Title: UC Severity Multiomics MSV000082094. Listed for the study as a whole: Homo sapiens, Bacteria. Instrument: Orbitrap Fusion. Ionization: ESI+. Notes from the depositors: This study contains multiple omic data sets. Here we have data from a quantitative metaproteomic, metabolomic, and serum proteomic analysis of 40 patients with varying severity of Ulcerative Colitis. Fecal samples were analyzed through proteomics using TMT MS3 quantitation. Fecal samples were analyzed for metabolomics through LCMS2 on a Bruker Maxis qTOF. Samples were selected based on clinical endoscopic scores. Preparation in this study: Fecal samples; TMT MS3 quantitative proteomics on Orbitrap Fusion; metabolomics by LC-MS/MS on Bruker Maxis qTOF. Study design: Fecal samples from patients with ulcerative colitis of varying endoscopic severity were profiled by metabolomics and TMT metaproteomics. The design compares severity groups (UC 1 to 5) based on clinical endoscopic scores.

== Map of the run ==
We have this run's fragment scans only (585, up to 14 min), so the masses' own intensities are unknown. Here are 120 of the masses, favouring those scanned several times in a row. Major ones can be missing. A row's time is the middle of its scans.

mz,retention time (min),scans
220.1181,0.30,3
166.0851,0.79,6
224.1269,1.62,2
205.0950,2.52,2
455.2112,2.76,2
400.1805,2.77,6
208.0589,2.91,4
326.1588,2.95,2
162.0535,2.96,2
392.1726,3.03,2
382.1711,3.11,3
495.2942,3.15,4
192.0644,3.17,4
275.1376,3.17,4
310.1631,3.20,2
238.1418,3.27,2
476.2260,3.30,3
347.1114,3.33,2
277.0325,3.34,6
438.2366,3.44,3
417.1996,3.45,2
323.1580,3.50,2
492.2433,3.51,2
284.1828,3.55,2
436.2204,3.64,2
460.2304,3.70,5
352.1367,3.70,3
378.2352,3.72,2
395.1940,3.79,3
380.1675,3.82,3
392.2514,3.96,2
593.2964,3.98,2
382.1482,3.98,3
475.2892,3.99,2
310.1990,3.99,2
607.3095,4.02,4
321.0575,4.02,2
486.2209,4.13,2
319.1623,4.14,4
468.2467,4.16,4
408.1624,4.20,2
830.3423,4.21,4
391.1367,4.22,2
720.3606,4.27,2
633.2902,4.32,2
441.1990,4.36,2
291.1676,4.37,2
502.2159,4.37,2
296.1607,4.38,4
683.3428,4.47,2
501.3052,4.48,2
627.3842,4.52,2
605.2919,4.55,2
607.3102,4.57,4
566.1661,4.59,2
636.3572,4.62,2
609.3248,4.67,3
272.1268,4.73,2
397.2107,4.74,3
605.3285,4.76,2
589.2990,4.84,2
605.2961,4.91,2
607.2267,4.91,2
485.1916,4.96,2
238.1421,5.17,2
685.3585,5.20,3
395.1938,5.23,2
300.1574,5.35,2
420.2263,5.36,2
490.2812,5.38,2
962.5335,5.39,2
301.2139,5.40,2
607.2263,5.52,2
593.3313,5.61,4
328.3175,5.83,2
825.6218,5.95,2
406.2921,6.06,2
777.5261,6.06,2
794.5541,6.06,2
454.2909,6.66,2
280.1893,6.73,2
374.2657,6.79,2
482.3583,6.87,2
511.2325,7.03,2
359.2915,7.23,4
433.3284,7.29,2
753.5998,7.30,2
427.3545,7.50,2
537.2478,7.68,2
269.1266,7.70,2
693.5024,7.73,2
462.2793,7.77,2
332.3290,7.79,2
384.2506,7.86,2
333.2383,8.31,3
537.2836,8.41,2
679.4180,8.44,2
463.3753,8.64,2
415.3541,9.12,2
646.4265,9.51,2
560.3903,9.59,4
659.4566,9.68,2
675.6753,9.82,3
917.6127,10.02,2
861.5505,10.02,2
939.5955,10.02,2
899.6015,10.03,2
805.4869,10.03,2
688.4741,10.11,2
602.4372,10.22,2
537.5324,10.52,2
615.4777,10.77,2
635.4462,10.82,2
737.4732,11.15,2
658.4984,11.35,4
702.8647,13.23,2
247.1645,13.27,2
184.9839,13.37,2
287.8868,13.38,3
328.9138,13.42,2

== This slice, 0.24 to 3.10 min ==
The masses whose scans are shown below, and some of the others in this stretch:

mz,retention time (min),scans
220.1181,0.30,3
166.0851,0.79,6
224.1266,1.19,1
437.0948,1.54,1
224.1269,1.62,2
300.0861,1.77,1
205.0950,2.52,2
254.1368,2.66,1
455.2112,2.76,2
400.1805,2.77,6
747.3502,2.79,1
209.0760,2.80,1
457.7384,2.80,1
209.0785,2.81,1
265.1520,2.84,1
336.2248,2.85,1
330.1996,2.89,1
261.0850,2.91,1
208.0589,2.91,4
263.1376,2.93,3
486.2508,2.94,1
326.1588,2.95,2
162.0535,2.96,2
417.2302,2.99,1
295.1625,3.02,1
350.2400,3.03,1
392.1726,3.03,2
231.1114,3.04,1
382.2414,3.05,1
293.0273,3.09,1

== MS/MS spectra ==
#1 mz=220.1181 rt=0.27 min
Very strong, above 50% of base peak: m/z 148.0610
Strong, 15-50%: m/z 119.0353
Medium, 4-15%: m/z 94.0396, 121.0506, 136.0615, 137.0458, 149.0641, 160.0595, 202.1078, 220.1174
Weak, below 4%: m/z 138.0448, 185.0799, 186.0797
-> Tentatively Zeatin, CC(=CCNc1nc[nH]c2ncnc1-2)CO (C10H13N5O, [M+H]+). Confidence 0.58.
Peaks: 220.1174 = C10H14N5O+ (precursor); 202.1078 = C10H12N5+ (loss of H2O); 148.0610 = C6H6N5+ (loss of C4H8O); 137.0458 = C5H5N4O+ (loss of C5H9N); 136.0615 = C5H6N5+ (loss of C5H8O); 121.0506 = C5H5N4+ (loss of C5H9NO); 119.0353 = C5H3N4+; 94.0396 = C4H4N3+
Candidates for C10H13N5O [M+H]+, with the chance of each: Zeatin, CC(=CCNc1nc[nH]c2ncnc1-2)CO (0.58); 3-ethyl-1-(7H-purin-6-yl)azetidin-3-ol, CCC1(O)CN(c2ncnc3nc[nH]c23)C1 (0.09); none of these (0.33)

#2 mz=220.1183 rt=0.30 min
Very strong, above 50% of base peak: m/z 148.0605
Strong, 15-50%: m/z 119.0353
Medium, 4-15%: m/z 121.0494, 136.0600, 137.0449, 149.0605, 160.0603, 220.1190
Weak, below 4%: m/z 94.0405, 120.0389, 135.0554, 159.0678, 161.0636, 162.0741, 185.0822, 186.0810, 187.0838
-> The ion is C10H14N5O+. Confidence 1.00.
Peaks: 220.1190 = C10H14N5O+ (precursor); 160.0603 = C7H6N5+ (loss of C3H8O); 148.0605 = C6H6N5+ (loss of C4H8O); 137.0449 = C5H5N4O+ (loss of C5H9N); 136.0600 = C5H6N5+ (loss of C5H8O); 121.0494 = C5H5N4+ (loss of C5H9NO); 119.0353 = C5H3N4+

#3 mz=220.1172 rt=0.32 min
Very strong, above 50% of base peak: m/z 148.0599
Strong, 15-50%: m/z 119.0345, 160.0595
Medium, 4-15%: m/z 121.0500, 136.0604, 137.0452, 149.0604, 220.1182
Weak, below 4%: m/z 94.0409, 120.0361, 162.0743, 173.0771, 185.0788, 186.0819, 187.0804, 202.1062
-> Tentatively Zeatin, CC(=CCNc1nc[nH]c2ncnc1-2)CO (C10H13N5O, [M+H]+). Confidence 0.58. Class: Imidazopyrimidines.
Peaks: 220.1182 = C10H14N5O+ (precursor); 148.0599 = C6H6N5+ (loss of C4H8O); 137.0452 = C5H5N4O+ (loss of C5H9N); 136.0604 = C5H6N5+ (loss of C5H8O); 121.0500 = C5H5N4+ (loss of C5H9NO); 119.0345 = C5H3N4+
Candidates for C10H13N5O [M+H]+, with the chance of each: Zeatin, CC(=CCNc1nc[nH]c2ncnc1-2)CO (0.58); 3-ethyl-1-(7H-purin-6-yl)azetidin-3-ol, CCC1(O)CN(c2ncnc3nc[nH]c23)C1 (0.09); none of these (0.33)

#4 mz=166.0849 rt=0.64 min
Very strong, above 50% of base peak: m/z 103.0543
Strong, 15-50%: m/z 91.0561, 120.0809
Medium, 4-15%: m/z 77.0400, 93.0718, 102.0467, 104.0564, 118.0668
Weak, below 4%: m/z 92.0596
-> Tentatively Phenylalanine, NC(Cc1ccccc1)C(=O)O (C9H11NO2, [M+H]+). Confidence 0.68.
Peaks: 120.0809 = C8H10N+ (loss of CH2O2); 103.0543 = C8H7+ (loss of CH5NO2)
Candidates for C9H11NO2 [M+H]+, with the chance of each: Phenylalanine, NC(Cc1ccccc1)C(=O)O (0.68); none of these (0.32)

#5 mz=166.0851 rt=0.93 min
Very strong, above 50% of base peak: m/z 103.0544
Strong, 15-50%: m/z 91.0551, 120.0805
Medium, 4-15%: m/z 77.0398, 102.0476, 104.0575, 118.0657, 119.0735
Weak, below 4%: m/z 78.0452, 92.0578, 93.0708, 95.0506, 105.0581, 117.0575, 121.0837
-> Likely formula C9H11NO2 ([M+H]+, ion C9H12NO2+). This scan alone may not settle the call. Confidence 0.80.
Peaks: 120.0805 = C8H10N+ (loss of CH2O2); 103.0544 = C8H7+ (loss of CH5NO2)
Candidates for C9H11NO2 [M+H]+, with the chance of each: Phenylalanine, NC(Cc1ccccc1)C(=O)O (0.26); none of these (0.74)

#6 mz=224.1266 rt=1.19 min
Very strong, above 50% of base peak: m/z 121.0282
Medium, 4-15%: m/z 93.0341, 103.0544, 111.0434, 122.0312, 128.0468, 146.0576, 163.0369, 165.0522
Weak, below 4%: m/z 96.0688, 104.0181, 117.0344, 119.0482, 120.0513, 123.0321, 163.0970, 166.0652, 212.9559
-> Ion formula probably C12H18NO3+. The call may need more than this one scan. Confidence 0.83.
Peaks: 121.0282 = C7H5O2+; 111.0434 = C6H7O2+; 103.0544 = C8H7+
Candidates for C12H18NO3 [M]+, with the chance of each: 4-Hydroxybenzoylcholine, C[N+](C)(C)CCOC(=O)c1ccc(O)cc1 (0.19); none of these (0.81)

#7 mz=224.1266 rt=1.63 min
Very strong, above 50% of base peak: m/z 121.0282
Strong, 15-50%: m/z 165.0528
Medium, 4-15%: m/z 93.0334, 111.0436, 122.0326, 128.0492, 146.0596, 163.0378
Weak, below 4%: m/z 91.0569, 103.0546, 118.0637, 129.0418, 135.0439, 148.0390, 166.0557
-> Ion formula probably C12H18NO3+. Confidence 0.60.
Peaks: 165.0528 = C9H9O3+ (loss of C3H9N); 146.0596 = C9H8NO+; 128.0492 = C9H6N+; 121.0282 = C7H5O2+; 111.0436 = C6H7O2+; 93.0334 = C6H5O+
Candidates for C12H18NO3 [M]+, with the chance of each: 4-Hydroxybenzoylcholine, C[N+](C)(C)CCOC(=O)c1ccc(O)cc1 (0.08); 2-(3-hydroxybenzoyl)oxyethyl-trimethylazanium, C[N+](C)(C)CCOC(=O)c1cccc(O)c1 (0.07); none of these (0.85)

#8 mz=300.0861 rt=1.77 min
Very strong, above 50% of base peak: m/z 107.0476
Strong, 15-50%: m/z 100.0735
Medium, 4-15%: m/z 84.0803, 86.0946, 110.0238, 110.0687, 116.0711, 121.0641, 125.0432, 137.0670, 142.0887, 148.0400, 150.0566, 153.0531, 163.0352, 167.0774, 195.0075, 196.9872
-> Fragments with one fitting formula: 110.0238 C5H4NO2+, 84.0803 C5H10N+. No confident formula. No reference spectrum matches.

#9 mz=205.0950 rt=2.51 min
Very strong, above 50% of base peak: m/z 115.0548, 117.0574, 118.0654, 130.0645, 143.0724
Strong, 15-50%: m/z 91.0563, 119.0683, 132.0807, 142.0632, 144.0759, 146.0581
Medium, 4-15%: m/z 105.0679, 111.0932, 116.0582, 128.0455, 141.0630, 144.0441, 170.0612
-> Likely formula C11H12N2O2 ([M+H]+, ion C11H13N2O2+). This scan alone may not settle the call. Confidence 0.74.
Peaks: 144.0441 = C9H6NO+ (loss of C2H7NO); 143.0724 = C10H9N+•; 132.0807 = C9H10N+ (loss of C2H3NO2); 130.0645 = C9H8N+ (loss of C2H5NO2); 118.0654 = C8H8N+ (loss of C3H5NO2); 117.0574 = C8H7N+•
Candidates for C11H12N2O2 [M+H]+, with the chance of each: Tryptophan, NC(Cc1c[nH]c2ccccc12)C(=O)O (0.11); none of these (0.89)

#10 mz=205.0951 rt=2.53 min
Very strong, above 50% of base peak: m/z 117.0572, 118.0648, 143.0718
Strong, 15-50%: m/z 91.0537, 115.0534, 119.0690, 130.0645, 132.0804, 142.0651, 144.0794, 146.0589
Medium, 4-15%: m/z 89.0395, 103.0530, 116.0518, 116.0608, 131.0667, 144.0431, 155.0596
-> The ion is C11H13N2O2+. Confidence 1.00.
Peaks: 155.0596 = C10H7N2+; 146.0589 = C9H8NO+ (loss of C2H5NO); 144.0794 = C10H10N+ (loss of CH3NO2); 144.0431 = C9H6NO+ (loss of C2H7NO); 143.0718 = C10H9N+•; 142.0651 = C10H8N+ (loss of CH5NO2); 132.0804 = C9H10N+ (loss of C2H3NO2); 130.0645 = C9H8N+ (loss of C2H5NO2); 118.0648 = C8H8N+ (loss of C3H5NO2); 117.0572 = C8H7N+•; 116.0608 = C9H8+•; 115.0534 = C9H7+ (loss of C2H6N2O2); 103.0530 = C8H7+; 91.0537 = C7H7+

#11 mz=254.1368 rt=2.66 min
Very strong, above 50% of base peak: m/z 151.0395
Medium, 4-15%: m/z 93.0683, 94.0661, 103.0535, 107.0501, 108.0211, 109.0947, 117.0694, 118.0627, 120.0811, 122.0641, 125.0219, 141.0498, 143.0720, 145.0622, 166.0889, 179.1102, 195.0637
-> Neutral losses: C3H9N to 195.0637. Fragments with one fitting formula: 117.0694 C9H9+, 103.0535 C8H7+. No confident formula. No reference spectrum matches.

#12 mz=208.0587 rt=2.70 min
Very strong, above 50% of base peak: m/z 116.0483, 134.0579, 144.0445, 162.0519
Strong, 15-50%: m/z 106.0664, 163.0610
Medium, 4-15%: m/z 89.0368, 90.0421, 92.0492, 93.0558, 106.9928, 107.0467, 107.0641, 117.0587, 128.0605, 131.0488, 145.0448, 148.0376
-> Ion formula probably C10H10NO4+. The call may need more than this one scan.

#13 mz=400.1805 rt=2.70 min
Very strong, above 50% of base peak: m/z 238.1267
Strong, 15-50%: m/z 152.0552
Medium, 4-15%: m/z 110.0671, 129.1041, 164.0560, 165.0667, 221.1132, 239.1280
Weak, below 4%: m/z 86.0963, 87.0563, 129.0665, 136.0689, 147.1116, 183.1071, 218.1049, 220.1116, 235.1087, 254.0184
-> Ion formula probably C16H26N5O7+. Confidence 0.69.
Peaks: 238.1267 = C9H20NO6+; 221.1132 = C8H17N2O5+; 164.0560 = C6H6N5O+

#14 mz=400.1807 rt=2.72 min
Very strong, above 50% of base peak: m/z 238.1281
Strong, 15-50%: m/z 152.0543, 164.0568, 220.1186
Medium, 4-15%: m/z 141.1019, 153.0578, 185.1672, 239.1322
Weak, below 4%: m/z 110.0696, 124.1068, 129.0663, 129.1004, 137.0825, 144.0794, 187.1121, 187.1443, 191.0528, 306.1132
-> Ion formula probably C16H26N5O7+. Confidence 0.69.
Peaks: 238.1281 = C10H16N5O2+; 220.1186 = C10H14N5O+; 152.0543 = C4H10NO5+; 141.1019 = C7H13N2O+

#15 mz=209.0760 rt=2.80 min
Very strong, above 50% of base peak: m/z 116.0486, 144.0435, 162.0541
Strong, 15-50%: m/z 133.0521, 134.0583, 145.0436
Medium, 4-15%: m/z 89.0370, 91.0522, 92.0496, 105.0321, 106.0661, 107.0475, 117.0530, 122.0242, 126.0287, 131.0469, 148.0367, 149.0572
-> Fragments with one fitting formula: 92.0496 C6H6N+. No confident formula. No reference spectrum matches.

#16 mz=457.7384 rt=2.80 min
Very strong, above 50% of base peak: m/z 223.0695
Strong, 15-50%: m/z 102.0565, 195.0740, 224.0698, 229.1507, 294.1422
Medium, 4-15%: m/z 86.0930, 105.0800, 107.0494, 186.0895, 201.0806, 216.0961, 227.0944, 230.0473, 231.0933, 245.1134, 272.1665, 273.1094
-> Fragments with one fitting formula: 107.0494 C7H7O+. No confident formula. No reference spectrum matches.

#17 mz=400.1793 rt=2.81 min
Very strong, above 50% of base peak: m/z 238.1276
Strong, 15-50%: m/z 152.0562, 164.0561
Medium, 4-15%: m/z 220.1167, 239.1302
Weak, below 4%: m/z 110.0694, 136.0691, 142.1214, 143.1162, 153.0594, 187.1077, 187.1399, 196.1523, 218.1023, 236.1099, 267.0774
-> Ion formula probably C16H26N5O7+. Confidence 0.69.
Peaks: 164.0561 = C6H6N5O+; 152.0562 = C5H6N5O+

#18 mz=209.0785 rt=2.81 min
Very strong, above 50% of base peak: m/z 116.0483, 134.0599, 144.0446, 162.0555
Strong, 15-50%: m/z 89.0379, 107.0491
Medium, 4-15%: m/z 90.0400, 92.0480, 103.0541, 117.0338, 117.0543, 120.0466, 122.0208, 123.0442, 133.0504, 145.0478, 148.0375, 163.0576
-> Ion formula probably C11H13O4+. The call may need more than this one scan. Much of the strong signal is not assigned to this ion.

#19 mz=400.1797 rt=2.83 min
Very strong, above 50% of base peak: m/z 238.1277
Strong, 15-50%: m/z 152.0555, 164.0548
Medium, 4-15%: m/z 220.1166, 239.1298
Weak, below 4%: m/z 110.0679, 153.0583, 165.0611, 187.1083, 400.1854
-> Ion formula probably C16H26N5O7+. Confidence 0.69.

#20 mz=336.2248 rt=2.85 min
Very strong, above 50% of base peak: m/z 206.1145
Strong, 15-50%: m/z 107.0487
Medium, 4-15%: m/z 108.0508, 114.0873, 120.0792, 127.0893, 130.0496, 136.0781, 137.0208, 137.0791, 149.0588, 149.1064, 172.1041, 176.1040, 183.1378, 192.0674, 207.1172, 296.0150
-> Fragments with one fitting formula: 130.0496 C5H8NO3+. No confident formula. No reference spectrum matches.

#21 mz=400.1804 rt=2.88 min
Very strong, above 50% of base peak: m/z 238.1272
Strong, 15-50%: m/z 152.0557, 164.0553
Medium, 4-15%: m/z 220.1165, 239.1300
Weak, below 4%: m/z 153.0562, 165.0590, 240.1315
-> Ion formula probably C16H26N5O7+. Confidence 0.69.
Peaks: 220.1165 = C9H18NO5+; 152.0557 = C5H6N5O+

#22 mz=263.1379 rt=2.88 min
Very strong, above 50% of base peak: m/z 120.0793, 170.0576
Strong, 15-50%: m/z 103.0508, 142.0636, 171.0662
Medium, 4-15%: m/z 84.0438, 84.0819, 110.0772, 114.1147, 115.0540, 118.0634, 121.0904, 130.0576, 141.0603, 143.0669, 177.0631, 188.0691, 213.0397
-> Likely formula C14H18N2O3 ([M+H]+, ion C14H19N2O3+). This scan alone may not settle the call. Confidence 0.75.
Peaks: 188.0691 = C11H10NO2+ (loss of C3H9NO); 171.0662 = C11H9NO+•; 142.0636 = C10H8N+; 120.0793 = C8H10N+; 115.0540 = C9H7+; 84.0438 = C4H6NO+

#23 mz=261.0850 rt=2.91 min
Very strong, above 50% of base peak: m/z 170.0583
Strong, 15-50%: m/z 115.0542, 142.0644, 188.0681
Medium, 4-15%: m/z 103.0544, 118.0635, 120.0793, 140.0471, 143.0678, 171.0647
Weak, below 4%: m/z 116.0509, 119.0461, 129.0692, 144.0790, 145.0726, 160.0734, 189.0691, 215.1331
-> Tentatively O=C(O)C1Cc2c([nH]c3ccccc23)C(C(=O)O)N1 (C13H12N2O4, [M+H]+). Confidence 0.57.
Peaks: 170.0583 = C11H8NO+ (loss of C2H5NO3); 142.0644 = C10H8N+; 120.0793 = C8H10N+; 118.0635 = C8H8N+; 115.0542 = C9H7+; 103.0544 = C8H7+
Candidates for C13H12N2O4 [M+H]+, with the chance of each: O=C(O)C1Cc2c([nH]c3ccccc23)C(C(=O)O)N1 (0.57); none of these (0.43)

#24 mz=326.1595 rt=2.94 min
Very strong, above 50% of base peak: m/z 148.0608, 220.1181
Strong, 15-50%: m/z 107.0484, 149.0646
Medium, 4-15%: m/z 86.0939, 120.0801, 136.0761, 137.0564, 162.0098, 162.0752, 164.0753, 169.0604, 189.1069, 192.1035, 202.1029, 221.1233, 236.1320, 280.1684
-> Ion formula probably C17H20N5O2+. Confidence 0.55.
Peaks: 220.1181 = C10H14N5O+; 148.0608 = C6H6N5+; 136.0761 = C8H10NO+; 120.0801 = C8H10N+; 107.0484 = C7H7O+

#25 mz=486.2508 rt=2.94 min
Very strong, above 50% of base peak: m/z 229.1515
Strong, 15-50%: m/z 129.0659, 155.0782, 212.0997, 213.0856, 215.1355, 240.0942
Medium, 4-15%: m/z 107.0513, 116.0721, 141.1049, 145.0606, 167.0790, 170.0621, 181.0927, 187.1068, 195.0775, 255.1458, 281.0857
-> No confident formula. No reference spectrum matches.

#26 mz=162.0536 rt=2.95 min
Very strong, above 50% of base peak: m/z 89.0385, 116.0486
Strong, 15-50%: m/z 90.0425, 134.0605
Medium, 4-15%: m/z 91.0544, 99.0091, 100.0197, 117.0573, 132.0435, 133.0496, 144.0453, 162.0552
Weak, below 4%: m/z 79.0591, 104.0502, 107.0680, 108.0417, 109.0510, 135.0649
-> Likely formula C9H7NO2 ([M+H]+, ion C9H8NO2+). This scan alone may not settle the call. Confidence 0.92.
Peaks: 162.0552 = C9H8NO2+ (precursor); 132.0435 = C8H6NO+ (loss of CH2O); 117.0573 = C8H7N+•; 116.0486 = C8H6N+ (loss of CH2O2); 91.0544 = C7H7+ (loss of C2HNO2); 89.0385 = C7H5+ (loss of C2H3NO2)

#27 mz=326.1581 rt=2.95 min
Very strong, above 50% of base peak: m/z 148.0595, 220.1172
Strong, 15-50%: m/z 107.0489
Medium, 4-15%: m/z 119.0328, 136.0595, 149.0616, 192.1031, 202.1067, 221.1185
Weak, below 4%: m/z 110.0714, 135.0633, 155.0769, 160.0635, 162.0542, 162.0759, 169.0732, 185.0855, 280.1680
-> Formula candidates: C16H24NO6+ 0.65. Assuming C16H24NO6+: assigned product ions: 220.1172 C9H18NO5+, 202.1067 C9H16NO4+, 119.0328 C4H7O4+, 107.0489 C7H7O+. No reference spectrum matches.

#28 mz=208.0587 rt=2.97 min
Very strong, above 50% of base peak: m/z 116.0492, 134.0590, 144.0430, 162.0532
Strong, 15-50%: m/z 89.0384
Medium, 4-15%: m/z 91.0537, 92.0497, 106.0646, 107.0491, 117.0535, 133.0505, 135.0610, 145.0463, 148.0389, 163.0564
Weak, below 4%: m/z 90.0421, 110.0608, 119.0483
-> The ion is C10H10NO4+. Confidence 1.00.
Peaks: 162.0532 = C9H8NO2+ (loss of CH2O2); 148.0389 = C8H6NO2+ (loss of C2H4O2); 144.0430 = C9H6NO+ (loss of CH2O2 + H2O); 134.0590 = C8H8NO+ (loss of C2H2O3); 116.0492 = C8H6N+ (loss of C2H4O4); 107.0491 = C7H7O+; 106.0646 = C7H8N+; 92.0497 = C6H6N+; 91.0537 = C7H7+; 89.0384 = C7H5+

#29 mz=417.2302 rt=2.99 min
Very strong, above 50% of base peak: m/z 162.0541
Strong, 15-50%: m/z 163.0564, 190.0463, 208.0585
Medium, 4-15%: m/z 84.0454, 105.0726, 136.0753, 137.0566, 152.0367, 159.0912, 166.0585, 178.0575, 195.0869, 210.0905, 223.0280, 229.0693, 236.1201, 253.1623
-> No confident formula. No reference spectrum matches.

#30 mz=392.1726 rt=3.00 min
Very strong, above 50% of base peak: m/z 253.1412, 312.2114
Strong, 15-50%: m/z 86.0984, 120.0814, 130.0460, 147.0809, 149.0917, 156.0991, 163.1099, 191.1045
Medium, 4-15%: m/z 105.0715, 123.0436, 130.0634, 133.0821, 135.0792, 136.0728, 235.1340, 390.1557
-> No confident formula. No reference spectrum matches.

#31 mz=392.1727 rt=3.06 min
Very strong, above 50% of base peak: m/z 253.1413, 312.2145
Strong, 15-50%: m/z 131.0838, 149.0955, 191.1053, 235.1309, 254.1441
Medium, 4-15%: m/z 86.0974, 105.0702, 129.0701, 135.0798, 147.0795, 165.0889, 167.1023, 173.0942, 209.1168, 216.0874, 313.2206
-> Fragments with one fitting formula: 129.0701 C10H9+, 105.0702 C8H9+. No confident formula. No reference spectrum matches.

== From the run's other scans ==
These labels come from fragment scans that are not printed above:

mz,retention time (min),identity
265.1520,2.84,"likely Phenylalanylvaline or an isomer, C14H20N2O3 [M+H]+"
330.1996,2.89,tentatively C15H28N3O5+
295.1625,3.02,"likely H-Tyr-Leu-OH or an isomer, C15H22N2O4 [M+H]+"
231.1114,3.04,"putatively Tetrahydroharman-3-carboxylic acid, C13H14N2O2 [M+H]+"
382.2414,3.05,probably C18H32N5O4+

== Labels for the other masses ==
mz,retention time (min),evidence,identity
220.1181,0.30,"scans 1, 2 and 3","tentatively Zeatin, C10H13N5O [M+H]+"
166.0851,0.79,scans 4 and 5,"tentatively Phenylalanine, C9H11NO2 [M+H]+"
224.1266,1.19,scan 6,tentatively C12H18NO3+
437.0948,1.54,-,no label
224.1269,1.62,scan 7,tentatively C12H18NO3+
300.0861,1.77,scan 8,no label
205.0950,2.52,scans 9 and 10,probably C11H12N2O2 [M+H]+
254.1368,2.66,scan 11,no label
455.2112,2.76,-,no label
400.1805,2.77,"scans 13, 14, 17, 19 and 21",tentatively C16H26N5O7+
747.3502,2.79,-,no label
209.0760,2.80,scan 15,no label
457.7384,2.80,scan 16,no label
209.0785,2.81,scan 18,tentatively C11H13O4+ (the spectrum may be mixed)
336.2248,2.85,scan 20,no label
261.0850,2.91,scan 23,"tentatively O=C(O)C1Cc2c([nH]c3ccccc23)C(C(=O)O)N1, C13H12N2O4 [M+H]+"
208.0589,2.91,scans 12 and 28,tentatively C10H10NO4+
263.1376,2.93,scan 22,probably C14H18N2O3 [M+H]+
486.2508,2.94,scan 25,no label
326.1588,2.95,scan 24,tentatively C17H20N5O2+
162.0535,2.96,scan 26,probably C9H7NO2 [M+H]+
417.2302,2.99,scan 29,no label
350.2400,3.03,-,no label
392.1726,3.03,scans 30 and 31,no label
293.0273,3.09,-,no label